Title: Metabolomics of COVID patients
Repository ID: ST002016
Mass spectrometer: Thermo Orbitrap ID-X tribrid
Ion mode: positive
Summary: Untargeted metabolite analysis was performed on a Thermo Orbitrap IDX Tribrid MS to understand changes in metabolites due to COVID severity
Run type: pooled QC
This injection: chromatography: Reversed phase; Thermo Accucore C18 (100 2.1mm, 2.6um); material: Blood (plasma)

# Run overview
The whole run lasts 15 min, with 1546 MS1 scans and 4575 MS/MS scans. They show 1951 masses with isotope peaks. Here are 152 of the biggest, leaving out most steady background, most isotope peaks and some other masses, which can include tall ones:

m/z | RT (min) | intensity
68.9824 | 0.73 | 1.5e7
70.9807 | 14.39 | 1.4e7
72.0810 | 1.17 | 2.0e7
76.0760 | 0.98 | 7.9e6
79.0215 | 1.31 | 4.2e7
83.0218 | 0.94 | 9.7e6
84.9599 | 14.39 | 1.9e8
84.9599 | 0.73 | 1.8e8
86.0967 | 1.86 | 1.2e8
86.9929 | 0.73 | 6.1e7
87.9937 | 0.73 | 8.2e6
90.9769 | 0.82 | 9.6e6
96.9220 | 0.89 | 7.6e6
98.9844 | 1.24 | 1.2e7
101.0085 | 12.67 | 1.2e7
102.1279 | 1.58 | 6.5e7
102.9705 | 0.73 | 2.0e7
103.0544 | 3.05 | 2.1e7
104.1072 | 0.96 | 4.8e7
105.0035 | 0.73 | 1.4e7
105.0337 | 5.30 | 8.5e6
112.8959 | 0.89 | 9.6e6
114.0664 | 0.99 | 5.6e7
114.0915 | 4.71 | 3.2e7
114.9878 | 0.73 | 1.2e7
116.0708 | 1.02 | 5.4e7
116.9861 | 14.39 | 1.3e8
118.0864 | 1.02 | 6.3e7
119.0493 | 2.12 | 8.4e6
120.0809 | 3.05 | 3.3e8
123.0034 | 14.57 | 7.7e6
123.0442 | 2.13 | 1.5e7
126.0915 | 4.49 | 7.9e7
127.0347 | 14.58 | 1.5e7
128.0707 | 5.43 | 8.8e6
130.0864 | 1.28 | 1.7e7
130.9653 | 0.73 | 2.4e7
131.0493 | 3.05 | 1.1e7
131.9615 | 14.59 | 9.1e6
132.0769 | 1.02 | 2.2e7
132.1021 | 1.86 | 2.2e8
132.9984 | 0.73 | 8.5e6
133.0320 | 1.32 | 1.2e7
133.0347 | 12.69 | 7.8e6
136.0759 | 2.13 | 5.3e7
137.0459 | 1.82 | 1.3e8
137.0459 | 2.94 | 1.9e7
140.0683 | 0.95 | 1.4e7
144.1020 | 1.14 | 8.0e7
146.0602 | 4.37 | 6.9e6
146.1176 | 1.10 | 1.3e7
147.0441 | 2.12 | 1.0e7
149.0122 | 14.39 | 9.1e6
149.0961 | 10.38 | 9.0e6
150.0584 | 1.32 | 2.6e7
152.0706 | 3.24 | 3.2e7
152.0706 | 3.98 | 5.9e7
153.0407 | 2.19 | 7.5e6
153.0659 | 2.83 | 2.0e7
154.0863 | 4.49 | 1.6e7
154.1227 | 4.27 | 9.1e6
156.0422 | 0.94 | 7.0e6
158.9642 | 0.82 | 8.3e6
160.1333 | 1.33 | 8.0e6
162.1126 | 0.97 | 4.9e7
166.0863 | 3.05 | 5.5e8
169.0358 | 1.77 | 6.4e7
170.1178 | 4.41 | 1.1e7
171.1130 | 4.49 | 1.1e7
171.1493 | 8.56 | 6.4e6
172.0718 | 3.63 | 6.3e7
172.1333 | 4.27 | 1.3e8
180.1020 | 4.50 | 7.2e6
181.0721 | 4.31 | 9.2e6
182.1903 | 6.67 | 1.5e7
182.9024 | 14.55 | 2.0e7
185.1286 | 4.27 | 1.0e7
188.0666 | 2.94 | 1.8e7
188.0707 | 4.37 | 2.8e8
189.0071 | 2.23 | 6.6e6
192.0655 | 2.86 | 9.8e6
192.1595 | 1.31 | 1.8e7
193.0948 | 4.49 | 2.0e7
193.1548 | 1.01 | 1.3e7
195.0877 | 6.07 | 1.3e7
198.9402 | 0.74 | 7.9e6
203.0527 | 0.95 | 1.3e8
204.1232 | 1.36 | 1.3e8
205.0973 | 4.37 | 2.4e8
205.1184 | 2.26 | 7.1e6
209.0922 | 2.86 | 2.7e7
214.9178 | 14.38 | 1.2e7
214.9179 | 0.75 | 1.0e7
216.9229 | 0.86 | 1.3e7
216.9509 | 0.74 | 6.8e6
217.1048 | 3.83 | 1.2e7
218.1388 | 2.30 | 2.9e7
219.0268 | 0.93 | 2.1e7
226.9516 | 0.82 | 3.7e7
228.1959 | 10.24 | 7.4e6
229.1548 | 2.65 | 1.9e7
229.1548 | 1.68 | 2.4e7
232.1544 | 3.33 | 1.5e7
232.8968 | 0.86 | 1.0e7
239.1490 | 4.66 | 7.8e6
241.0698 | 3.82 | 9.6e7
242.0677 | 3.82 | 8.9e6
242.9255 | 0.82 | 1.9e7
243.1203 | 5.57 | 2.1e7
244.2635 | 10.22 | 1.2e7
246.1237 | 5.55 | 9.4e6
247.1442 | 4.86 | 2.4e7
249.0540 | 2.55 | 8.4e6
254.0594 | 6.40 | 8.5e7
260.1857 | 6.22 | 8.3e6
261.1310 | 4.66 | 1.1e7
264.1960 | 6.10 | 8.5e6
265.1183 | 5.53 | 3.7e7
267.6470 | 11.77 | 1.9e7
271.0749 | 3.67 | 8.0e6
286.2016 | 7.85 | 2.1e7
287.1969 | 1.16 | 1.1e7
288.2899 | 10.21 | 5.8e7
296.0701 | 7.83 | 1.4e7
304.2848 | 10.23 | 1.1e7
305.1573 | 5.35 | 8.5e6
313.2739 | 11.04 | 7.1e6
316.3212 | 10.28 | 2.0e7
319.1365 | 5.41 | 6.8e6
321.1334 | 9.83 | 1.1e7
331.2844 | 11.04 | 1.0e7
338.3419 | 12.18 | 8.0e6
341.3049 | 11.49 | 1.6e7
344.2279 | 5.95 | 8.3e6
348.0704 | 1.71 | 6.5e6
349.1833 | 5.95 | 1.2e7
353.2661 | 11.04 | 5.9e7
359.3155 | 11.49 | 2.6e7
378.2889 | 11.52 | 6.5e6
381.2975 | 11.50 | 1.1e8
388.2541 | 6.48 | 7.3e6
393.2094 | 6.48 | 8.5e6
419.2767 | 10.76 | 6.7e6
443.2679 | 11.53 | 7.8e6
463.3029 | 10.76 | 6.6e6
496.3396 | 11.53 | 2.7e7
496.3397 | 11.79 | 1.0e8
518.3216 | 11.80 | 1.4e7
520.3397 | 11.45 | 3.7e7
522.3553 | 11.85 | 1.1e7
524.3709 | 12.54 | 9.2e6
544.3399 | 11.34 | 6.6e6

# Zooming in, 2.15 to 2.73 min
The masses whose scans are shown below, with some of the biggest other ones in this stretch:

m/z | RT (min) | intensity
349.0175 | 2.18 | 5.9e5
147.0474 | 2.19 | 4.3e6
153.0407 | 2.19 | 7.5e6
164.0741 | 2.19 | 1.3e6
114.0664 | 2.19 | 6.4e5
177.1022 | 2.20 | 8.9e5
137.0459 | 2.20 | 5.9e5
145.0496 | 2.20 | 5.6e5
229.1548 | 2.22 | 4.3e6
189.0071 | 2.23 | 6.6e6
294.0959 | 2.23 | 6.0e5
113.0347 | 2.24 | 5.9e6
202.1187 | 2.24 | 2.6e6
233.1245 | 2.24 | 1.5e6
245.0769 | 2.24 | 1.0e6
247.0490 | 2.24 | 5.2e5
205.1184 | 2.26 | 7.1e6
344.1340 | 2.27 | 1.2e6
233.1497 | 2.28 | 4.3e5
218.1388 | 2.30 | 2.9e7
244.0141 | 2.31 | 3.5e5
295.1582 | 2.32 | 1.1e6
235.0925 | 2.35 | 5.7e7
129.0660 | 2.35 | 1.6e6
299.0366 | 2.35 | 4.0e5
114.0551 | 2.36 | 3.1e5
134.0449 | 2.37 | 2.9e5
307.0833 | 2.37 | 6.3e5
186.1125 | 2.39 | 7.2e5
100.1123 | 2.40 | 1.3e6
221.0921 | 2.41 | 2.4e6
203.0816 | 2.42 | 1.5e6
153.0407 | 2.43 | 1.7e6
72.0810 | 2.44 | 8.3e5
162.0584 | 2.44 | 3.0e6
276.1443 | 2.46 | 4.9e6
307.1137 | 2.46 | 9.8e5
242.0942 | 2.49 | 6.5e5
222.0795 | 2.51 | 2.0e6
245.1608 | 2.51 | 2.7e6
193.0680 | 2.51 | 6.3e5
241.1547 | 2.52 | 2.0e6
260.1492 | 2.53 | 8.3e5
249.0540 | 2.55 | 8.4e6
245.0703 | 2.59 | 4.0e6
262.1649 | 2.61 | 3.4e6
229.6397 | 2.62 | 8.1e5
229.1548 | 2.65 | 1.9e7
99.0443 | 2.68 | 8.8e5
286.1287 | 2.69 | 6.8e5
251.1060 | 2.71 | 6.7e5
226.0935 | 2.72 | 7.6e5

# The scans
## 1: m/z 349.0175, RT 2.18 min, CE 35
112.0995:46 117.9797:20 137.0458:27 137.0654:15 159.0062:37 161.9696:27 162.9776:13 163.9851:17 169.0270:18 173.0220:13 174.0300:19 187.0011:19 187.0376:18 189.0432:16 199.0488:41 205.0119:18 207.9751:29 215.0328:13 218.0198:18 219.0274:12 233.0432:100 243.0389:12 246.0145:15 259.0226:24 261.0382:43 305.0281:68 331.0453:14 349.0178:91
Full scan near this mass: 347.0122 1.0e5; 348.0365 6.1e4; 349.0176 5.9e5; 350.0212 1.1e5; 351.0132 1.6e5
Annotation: Mass differences fit CO2 to 305.0281. Small ions: 137.0458 C5H5N4O+. No confident formula. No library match.

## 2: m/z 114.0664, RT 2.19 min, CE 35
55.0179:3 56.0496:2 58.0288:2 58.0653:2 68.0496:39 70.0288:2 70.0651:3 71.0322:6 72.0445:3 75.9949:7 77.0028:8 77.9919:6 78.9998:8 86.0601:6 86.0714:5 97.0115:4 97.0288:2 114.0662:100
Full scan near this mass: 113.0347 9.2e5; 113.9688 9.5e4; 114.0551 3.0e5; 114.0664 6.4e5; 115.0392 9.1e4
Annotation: Likely formula C4H7N3O ([M+H]+, ion C4H8N3O+).

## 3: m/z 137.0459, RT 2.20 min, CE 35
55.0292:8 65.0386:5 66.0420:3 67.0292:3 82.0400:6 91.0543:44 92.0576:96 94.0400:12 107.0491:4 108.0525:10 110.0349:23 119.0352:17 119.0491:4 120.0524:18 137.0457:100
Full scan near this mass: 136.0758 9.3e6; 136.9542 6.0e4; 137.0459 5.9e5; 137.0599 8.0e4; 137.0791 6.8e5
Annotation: Likely formula C5H4N4O ([M+H]+, ion C5H5N4O+). The spectrum may be mixed.

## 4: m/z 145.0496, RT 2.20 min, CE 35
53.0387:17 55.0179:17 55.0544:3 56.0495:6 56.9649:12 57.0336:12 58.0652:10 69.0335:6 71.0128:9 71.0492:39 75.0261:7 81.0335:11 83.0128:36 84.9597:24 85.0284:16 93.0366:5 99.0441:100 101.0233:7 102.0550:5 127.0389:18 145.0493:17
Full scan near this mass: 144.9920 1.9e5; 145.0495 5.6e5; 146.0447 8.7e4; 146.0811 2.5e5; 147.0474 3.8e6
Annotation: Ion formula C6H9O4+; adduct and structure open.
Fragment ions: 53.0387 C4H5+ loss of C2H4O4 | 55.0179 C3H3O+ loss of C3H6O3 | 57.0336 C3H5O+ loss of C3H4O3 | 69.0335 C4H5O+ loss of C2H4O3 | 71.0128 C3H3O2+ loss of C3H6O2 | 71.0492 C4H7O+ loss of C2H2O3 | 81.0335 C5H5O+ loss of CH2O2 + H2O | 83.0128 C4H3O2+ loss of C2H6O2 | 85.0284 C4H5O2+ loss of C2H4O2 | 99.0441 C5H7O2+ loss of CH2O2 | 101.0233 C4H5O3+ loss of C2H4O | 127.0389 C6H7O3+ loss of H2O | 145.0493 precursor

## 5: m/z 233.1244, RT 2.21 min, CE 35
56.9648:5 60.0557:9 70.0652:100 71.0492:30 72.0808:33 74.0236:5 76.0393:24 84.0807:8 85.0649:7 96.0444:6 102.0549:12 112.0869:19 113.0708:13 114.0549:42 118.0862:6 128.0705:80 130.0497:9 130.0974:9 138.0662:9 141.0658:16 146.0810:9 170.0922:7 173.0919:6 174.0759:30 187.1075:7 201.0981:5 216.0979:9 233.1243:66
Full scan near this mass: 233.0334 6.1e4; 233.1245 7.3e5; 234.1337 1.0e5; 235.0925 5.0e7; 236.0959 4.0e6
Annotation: Likely formula C8H16N4O4 ([M+H]+, ion C8H17N4O4+). Likely class: Carboxylic acids and derivatives.
Chance of each structure for C8H16N4O4 [M+H]+: COC(=O)NC(CCCN=C(N)N)C(=O)O 39% | something else 61%
Fragment ions: 70.0652 C4H8N+ | 71.0492 C4H7O+ | 72.0808 C4H10N+ | 74.0236 C2H4NO2+ | 76.0393 C2H6NO2+ | 84.0807 C5H10N+ | 85.0649 C5H9O+ | 96.0444 C5H6NO+ | 102.0549 C4H8NO2+ | 112.0869 C5H10N3+ | 113.0708 C5H9N2O+ | 114.0549 C5H8NO2+ | 118.0862 C5H12NO2+ | 128.0705 C6H10NO2+ | 130.0497 C5H8NO3+ | 130.0974 C5H12N3O+ | 138.0662 C6H8N3O+ | 141.0658 C6H9N2O2+ loss of C2H8N2O2 | 146.0810 C6H12NO3+ loss of C2H5N3O | 170.0922 C7H12N3O2+ loss of CH5NO2 | 173.0919 C7H13N2O3+ loss of CH4N2O | 174.0759 C7H12NO4+ loss of CH5N3 | 201.0981 C7H13N4O3+ loss of CH4O | 216.0979 C8H14N3O4+ loss of NH3 | 233.1243 precursor

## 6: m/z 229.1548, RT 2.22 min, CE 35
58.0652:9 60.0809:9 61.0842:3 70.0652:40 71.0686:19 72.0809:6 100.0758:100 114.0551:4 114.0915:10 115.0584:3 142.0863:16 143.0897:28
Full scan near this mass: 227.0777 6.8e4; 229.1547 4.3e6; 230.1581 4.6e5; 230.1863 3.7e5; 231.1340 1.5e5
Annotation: Ion formula C11H21N2O3+; adduct and structure open.
Chance of each structure: Tmap, CC(C(=O)N1CCCC1C(=O)[O-])[N+](C)(C)C as [M]+ 23% | C[N+](C)(C)CCC(=O)N1CCCC1C(=O)O as [M]+ (in silico) 3% | something else 74%
Fragment ions: 58.0652 C3H8N+ | 60.0809 C3H10N+ | 70.0652 C4H8N+ | 72.0809 C4H10N+ | 100.0758 C5H10NO+ | 114.0551 C5H8NO2+ | 114.0915 C6H12NO+ | 142.0863 C7H12NO2+ loss of C4H9NO

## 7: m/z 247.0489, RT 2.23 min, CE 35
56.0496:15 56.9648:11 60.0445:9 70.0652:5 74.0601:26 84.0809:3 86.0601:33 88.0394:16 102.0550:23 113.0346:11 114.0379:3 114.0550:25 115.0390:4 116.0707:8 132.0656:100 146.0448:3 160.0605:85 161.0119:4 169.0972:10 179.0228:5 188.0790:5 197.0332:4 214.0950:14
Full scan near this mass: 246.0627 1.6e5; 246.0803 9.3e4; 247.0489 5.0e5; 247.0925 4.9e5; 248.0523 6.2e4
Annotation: Small ions: 160.0605 C6H10NO4+, 132.0656 C5H10NO3+, 116.0707 C5H10NO2+, 114.0550 C5H8NO2+, 113.0346 C4H5N2O2+, 102.0550 C4H8NO2+, 88.0394 C3H6NO2+, 86.0601 C4H8NO+, 74.0601 C3H8NO+, 70.0652 C4H8N+, 60.0445 C2H6NO+, 56.0496 C3H6N+. No confident formula. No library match. The spectrum may be mixed.

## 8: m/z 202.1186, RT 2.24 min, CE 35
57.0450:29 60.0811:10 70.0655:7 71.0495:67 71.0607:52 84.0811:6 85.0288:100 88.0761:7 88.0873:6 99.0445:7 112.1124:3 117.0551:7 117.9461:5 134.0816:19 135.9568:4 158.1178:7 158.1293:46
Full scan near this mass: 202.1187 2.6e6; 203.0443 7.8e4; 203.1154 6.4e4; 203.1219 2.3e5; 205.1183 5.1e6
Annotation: Tentative composition C8H16N3O3+.
Chance of each structure for C8H15N3O3 [M+H]+: 5-(3,3'-dimethylguanidino)-2-oxopentanoate, CN=C(NC)NCCCC(=O)C(=O)O 45% | something else 55%
Fragment ions: 57.0450 C2H5N2+ | 60.0811 C3H10N+ | 70.0655 C4H8N+ | 71.0495 C4H7O+ | 71.0607 C3H7N2+ | 84.0811 C5H10N+ | 85.0288 C4H5O2+ | 88.0761 C4H10NO+ | 88.0873 C3H10N3+ | 99.0445 C5H7O2+ | 117.0551 C5H9O3+ loss of C3H7N3 | 134.0816 C5H12NO3+ loss of C3H4N2 | 158.1293 C7H16N3O+ loss of CO2

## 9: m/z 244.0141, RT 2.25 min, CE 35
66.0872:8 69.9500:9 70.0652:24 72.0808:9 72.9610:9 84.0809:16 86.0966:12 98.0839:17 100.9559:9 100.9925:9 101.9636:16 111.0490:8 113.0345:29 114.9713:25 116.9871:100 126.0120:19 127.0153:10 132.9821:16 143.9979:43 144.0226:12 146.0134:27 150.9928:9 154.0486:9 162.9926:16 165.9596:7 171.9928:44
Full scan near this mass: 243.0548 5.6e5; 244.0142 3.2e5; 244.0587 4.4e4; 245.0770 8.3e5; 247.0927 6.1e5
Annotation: Reads as iron adduct ion (FeC7H12N2O4+).

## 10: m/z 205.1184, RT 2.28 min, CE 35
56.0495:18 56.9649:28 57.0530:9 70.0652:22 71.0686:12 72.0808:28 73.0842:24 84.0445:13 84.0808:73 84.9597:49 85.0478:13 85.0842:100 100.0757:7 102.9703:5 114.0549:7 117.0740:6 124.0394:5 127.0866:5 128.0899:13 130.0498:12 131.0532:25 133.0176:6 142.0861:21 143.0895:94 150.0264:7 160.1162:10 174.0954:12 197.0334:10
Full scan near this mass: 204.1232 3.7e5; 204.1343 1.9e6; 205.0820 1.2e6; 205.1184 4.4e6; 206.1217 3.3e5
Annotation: Tentative composition C8H17N2O4+. Much of the strong signal is not assigned to this ion.

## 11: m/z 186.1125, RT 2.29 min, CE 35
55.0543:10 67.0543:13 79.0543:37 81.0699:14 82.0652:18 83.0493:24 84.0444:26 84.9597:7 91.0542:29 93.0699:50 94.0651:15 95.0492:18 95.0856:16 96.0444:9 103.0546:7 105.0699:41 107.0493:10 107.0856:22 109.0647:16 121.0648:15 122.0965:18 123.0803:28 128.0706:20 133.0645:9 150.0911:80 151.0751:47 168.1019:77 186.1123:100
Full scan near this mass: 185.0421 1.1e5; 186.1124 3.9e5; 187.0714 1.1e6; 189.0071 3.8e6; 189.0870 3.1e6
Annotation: Likely formula C9H15NO3 ([M+H]+, ion C9H16NO3+).
Fragment ions: 55.0543 C4H7+ | 67.0543 C5H7+ | 79.0543 C6H7+ | 81.0699 C6H9+ | 82.0652 C5H8N+ | 83.0493 C5H7O+ | 84.0444 C4H6NO+ | 91.0542 C7H7+ | 93.0699 C7H9+ loss of C2H7NO3 | 94.0651 C6H8N+ loss of C3H8O3 | 95.0492 C6H7O+ loss of C3H9NO2 | 95.0856 C7H11+ loss of C2H5NO3 | 96.0444 C5H6NO+ loss of C4H10O2 | 103.0546 C8H7+ | 105.0699 C8H9+ | 107.0493 C7H7O+ | 107.0856 C8H11+ loss of CH5NO3 | 109.0647 C7H9O+ loss of C2H7NO2 | 121.0648 C8H9O+ | 122.0965 C8H12N+ loss of CH2O2 + H2O | 123.0803 C8H11O+ loss of CH5NO2 | 128.0706 C6H10NO2+ loss of C3H6O | 133.0645 C9H9O+ loss of 2 H2O + NH3 | 150.0911 C9H12NO+ loss of 2 H2O | 151.0751 C9H11O2+ loss of H2O + NH3 | 168.1019 C9H14NO2+ loss of H2O | 186.1123 precursor

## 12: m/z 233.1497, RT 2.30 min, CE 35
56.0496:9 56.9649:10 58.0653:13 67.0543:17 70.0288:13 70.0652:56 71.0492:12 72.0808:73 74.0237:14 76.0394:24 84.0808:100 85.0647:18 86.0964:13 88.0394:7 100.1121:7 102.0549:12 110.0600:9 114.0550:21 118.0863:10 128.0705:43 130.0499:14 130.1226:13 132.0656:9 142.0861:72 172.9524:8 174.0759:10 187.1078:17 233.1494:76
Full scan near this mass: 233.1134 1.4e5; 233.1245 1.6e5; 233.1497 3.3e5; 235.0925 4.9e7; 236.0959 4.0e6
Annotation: Likely formula C10H20N2O4 ([M+H]+, ion C10H21N2O4+). The spectrum may be mixed.
Fragment ions: 56.0496 C3H6N+ | 58.0653 C3H8N+ | 67.0543 C5H7+ | 70.0288 C3H4NO+ | 70.0652 C4H8N+ | 71.0492 C4H7O+ | 72.0808 C4H10N+ | 74.0237 C2H4NO2+ | 76.0394 C2H6NO2+ | 84.0808 C5H10N+ | 85.0647 C5H9O+ | 86.0964 C5H12N+ | 88.0394 C3H6NO2+ | 100.1121 C6H14N+ | 102.0549 C4H8NO2+ | 110.0600 C6H8NO+ | 114.0550 C5H8NO2+ | 118.0863 C5H12NO2+ | 128.0705 C6H10NO2+ | 130.0499 C5H8NO3+ | 130.1226 C7H16NO+ | 132.0656 C5H10NO3+ | 142.0861 C7H12NO2+ loss of C3H9NO2 | 174.0759 C7H12NO4+ loss of C3H9N | 187.1078 C8H15N2O3+ loss of C2H6O | 233.1494 precursor

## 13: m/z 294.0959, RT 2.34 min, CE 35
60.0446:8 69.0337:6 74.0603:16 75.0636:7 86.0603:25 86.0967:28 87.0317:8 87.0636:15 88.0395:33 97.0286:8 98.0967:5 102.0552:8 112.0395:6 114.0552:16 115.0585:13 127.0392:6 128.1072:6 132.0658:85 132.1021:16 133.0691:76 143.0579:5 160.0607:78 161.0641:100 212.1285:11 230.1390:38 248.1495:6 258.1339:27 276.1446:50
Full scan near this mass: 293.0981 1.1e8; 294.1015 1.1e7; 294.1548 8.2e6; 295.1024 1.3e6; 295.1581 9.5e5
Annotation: Small ions: 160.0607 C6H10NO4+, 132.1021 C6H14NO2+, 132.0658 C5H10NO3+, 128.1072 C7H14NO+, 127.0392 C6H7O3+, 114.0552 C5H8NO2+, 112.0395 C5H6NO2+, 102.0552 C4H8NO2+, 98.0967 C6H12N+, 97.0286 C5H5O2+, 88.0395 C3H6NO2+, 86.0967 C5H12N+, 86.0603 C4H8NO+, 74.0603 C3H8NO+, 69.0337 C4H5O+, 60.0446 C2H6NO+. No confident formula. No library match. The spectrum may be mixed.

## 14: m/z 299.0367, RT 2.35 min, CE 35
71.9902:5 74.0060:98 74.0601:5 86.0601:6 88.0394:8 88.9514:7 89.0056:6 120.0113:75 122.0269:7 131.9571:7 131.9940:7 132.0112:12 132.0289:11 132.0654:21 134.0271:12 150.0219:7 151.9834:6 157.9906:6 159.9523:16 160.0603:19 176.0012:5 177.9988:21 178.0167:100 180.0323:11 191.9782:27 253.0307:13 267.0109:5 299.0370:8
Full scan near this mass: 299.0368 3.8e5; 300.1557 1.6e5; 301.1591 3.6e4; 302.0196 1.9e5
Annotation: Likely formula C8H14N2O6S2 ([M+H]+, ion C8H15N2O6S2+). Likely class: Carboxylic acids and derivatives.
Chance of each structure for C8H14N2O6S2 [M+H]+: COC(=O)NC(CSSCC(N)C(=O)O)C(=O)O 49% | NC(CSSCC(N)C(=O)OCC(=O)O)C(=O)O 4% | something else 47%
Fragment ions: 71.9902 C2H2NS+ | 74.0060 C2H4NS+ | 74.0601 C3H8NO+ | 86.0601 C4H8NO+ | 88.0394 C3H6NO2+ | 88.9514 C2HS2+ | 89.0056 C3H5OS+ | 120.0113 C3H6NO2S+ | 122.0269 C3H8NO2S+ | 131.9571 C3H2NOS2+ | 131.9940 C4H6NS2+ | 132.0112 C4H6NO2S+ | 132.0289 C4H6NO4+ | 132.0654 C5H10NO3+ | 134.0271 C4H8NO2S+ | 150.0219 C4H8NO3S+ | 151.9834 C3H6NO2S2+ | 157.9906 C5H4NO3S+ | 159.9523 C4H2NO2S2+ | 160.0603 C6H10NO4+ | 176.0012 C5H6NO4S+ | 177.9988 C5H8NO2S2+ | 178.0167 C5H8NO4S+ | 180.0323 C5H10NO4S+ | 191.9782 C5H6NO3S2+ | 253.0307 C7H13N2O4S2+ loss of CH2O2 | 267.0109 C7H11N2O5S2+ loss of CH4O | 299.0370 precursor

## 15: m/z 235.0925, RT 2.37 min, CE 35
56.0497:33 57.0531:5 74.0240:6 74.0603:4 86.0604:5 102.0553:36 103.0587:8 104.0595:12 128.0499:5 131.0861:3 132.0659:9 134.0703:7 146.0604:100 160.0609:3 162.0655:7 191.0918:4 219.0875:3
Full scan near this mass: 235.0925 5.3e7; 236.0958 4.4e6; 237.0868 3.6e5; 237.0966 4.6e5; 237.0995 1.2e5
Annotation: Ion formula C8H15N2O6+; adduct and structure open. Much of the strong signal is not assigned to this ion.

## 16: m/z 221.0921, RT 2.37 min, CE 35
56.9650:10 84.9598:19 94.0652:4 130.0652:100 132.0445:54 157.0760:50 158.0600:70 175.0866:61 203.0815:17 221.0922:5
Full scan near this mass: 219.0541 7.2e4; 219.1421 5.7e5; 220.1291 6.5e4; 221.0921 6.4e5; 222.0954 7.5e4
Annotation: Likely formula C11H12N2O3 ([M+H]+, ion C11H13N2O3+). Likely class: Indoles and derivatives.
Chance of each structure for C11H12N2O3 [M+H]+: Oxindolylalanine, NC(CC1C(=O)Nc2ccccc21)C(=O)O 39% | 2-amino-3-(3-hydroxyindol-3-yl)propanoic acid, NC(CC1(O)C=Nc2ccccc21)C(=O)O 5% | 2-(3-amino-2-oxo-3,4-dihydro-1H-quinolin-4-yl)acetic acid, NC1C(=O)Nc2ccccc2C1CC(=O)O 4% | NC1CC2(O)C(O)c3ccccc3N2C1=O (in silico) 3% | something else 49%
Fragment ions: 94.0652 C6H8N+ | 130.0652 C9H8N+ loss of C2H5NO3 | 132.0445 C8H6NO+ loss of C3H7NO2 | 157.0760 C10H9N2+ loss of CH2O2 + H2O | 158.0600 C10H8NO+ loss of CH5NO2 | 175.0866 C10H11N2O+ loss of CH2O2 | 203.0815 C11H11N2O2+ loss of H2O | 221.0922 precursor

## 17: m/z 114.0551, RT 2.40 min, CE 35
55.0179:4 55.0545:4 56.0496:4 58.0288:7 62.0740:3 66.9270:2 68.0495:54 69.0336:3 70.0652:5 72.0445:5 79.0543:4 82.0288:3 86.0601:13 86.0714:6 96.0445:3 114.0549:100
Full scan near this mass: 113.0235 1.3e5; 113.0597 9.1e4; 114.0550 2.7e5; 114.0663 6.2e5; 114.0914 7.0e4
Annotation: Likely formula C5H7NO2 ([M+H]+, ion C5H8NO2+). The spectrum may be mixed.
Fragment ions: 55.0179 C3H3O+ loss of C2H5NO | 55.0545 C4H7+ loss of CHNO2 | 56.0496 C3H6N+ loss of C2H2O2 | 58.0288 C2H4NO+ loss of C3H4O | 68.0495 C4H6N+ loss of CH2O2 | 69.0336 C4H5O+ loss of CH3NO | 70.0652 C4H8N+ loss of CO2 | 72.0445 C3H6NO+ loss of C2H2O | 82.0288 C4H4NO+ loss of CH4O | 86.0601 C4H8NO+ loss of CO | 96.0445 C5H6NO+ loss of H2O | 114.0549 precursor

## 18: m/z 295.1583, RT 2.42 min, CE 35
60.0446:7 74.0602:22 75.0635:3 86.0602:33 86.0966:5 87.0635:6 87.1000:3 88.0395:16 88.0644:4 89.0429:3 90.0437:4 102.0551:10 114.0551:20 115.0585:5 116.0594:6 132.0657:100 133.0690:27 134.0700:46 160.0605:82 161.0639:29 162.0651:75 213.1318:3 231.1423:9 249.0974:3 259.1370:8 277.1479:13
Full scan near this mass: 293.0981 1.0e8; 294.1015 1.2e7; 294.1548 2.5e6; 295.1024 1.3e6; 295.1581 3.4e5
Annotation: Likely formula C12H23NO7 ([M+H]+, ion C12H24NO7+). The selected precursor is its M+1 isotope peak. The spectrum may be mixed.

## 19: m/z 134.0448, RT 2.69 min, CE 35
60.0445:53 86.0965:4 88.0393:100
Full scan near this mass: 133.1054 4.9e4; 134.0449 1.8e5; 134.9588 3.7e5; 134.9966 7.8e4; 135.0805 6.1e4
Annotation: Likely Iminodiacetic acid, O=C(O)CNCC(=O)O (C4H7NO4, [M+H]+). Likely class: Carboxylic acids and derivatives.
Chance of each structure for C4H7NO4 [M+H]+: Iminodiacetic acid, O=C(O)CNCC(=O)O 79% | something else 21%
Fragment ions: 60.0445 C2H6NO+ loss of C2H2O3 | 88.0393 C3H6NO2+ loss of CH2O2

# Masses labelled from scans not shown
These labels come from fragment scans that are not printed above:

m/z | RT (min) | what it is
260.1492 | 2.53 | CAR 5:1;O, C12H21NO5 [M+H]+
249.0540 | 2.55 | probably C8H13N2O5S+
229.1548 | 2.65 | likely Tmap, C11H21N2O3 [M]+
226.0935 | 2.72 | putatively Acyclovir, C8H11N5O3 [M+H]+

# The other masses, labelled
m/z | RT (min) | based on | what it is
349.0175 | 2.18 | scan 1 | unknown
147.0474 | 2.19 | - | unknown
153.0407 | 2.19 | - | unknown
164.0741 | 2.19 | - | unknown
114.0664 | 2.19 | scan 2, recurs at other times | probably C4H7N3O [M+H]+ (perhaps background, or a peak's tail)
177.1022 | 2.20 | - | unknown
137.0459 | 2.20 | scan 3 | probably C5H4N4O [M+H]+ (the spectrum may be mixed)
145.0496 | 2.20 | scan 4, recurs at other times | C6H9O4+ (perhaps background, or a peak's tail)
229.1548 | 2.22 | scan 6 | C11H21N2O3+
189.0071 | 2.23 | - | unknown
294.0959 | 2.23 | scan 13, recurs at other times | unknown (perhaps background, or a peak's tail)
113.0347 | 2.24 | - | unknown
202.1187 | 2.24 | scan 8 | tentatively C8H16N3O3+
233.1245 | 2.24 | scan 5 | probably C8H16N4O4 [M+H]+
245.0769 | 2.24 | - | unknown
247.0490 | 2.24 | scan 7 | unknown
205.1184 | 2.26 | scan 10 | tentatively C8H17N2O4+ (the spectrum may be mixed)
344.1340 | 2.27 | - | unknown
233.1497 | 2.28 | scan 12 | probably C10H20N2O4 [M+H]+ (the spectrum may be mixed)
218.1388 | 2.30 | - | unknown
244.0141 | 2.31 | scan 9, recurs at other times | probably an iron adduct ion (perhaps background, or a peak's tail)
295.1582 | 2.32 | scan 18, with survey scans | probably an isotope peak of 294.1548
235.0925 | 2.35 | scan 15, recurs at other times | probably C8H15N2O6+ (the spectrum may be mixed) (perhaps background, or a peak's tail)
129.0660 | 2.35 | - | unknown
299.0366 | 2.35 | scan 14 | probably C8H14N2O6S2 [M+H]+
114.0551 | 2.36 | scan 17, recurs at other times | probably C5H7NO2 [M+H]+ (the spectrum may be mixed) (perhaps background, or a peak's tail)
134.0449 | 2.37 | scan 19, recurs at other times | likely Iminodiacetic acid, C4H7NO4 [M+H]+ (perhaps background, or a peak's tail)
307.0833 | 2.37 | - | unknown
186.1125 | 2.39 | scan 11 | probably C9H15NO3 [M+H]+
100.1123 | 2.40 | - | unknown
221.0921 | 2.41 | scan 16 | probably C11H12N2O3 [M+H]+
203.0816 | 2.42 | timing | probably [M+H-H2O]+ of the molecule that gives 221.0921 (C11H12N2O3)
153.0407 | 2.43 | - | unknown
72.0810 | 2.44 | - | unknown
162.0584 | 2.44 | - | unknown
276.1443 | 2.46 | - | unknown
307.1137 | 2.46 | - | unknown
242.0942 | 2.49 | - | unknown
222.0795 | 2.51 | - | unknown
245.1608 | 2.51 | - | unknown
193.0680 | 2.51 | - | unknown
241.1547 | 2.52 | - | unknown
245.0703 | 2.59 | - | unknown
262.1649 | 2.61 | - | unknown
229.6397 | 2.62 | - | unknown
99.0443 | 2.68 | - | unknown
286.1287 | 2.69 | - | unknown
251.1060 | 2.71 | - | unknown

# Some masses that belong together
- At 2.41 min, 2 masses probably come from one molecule, C11H12N2O3: 221.0921 [M+H]+ and 203.0816 [M+H-H2O]+.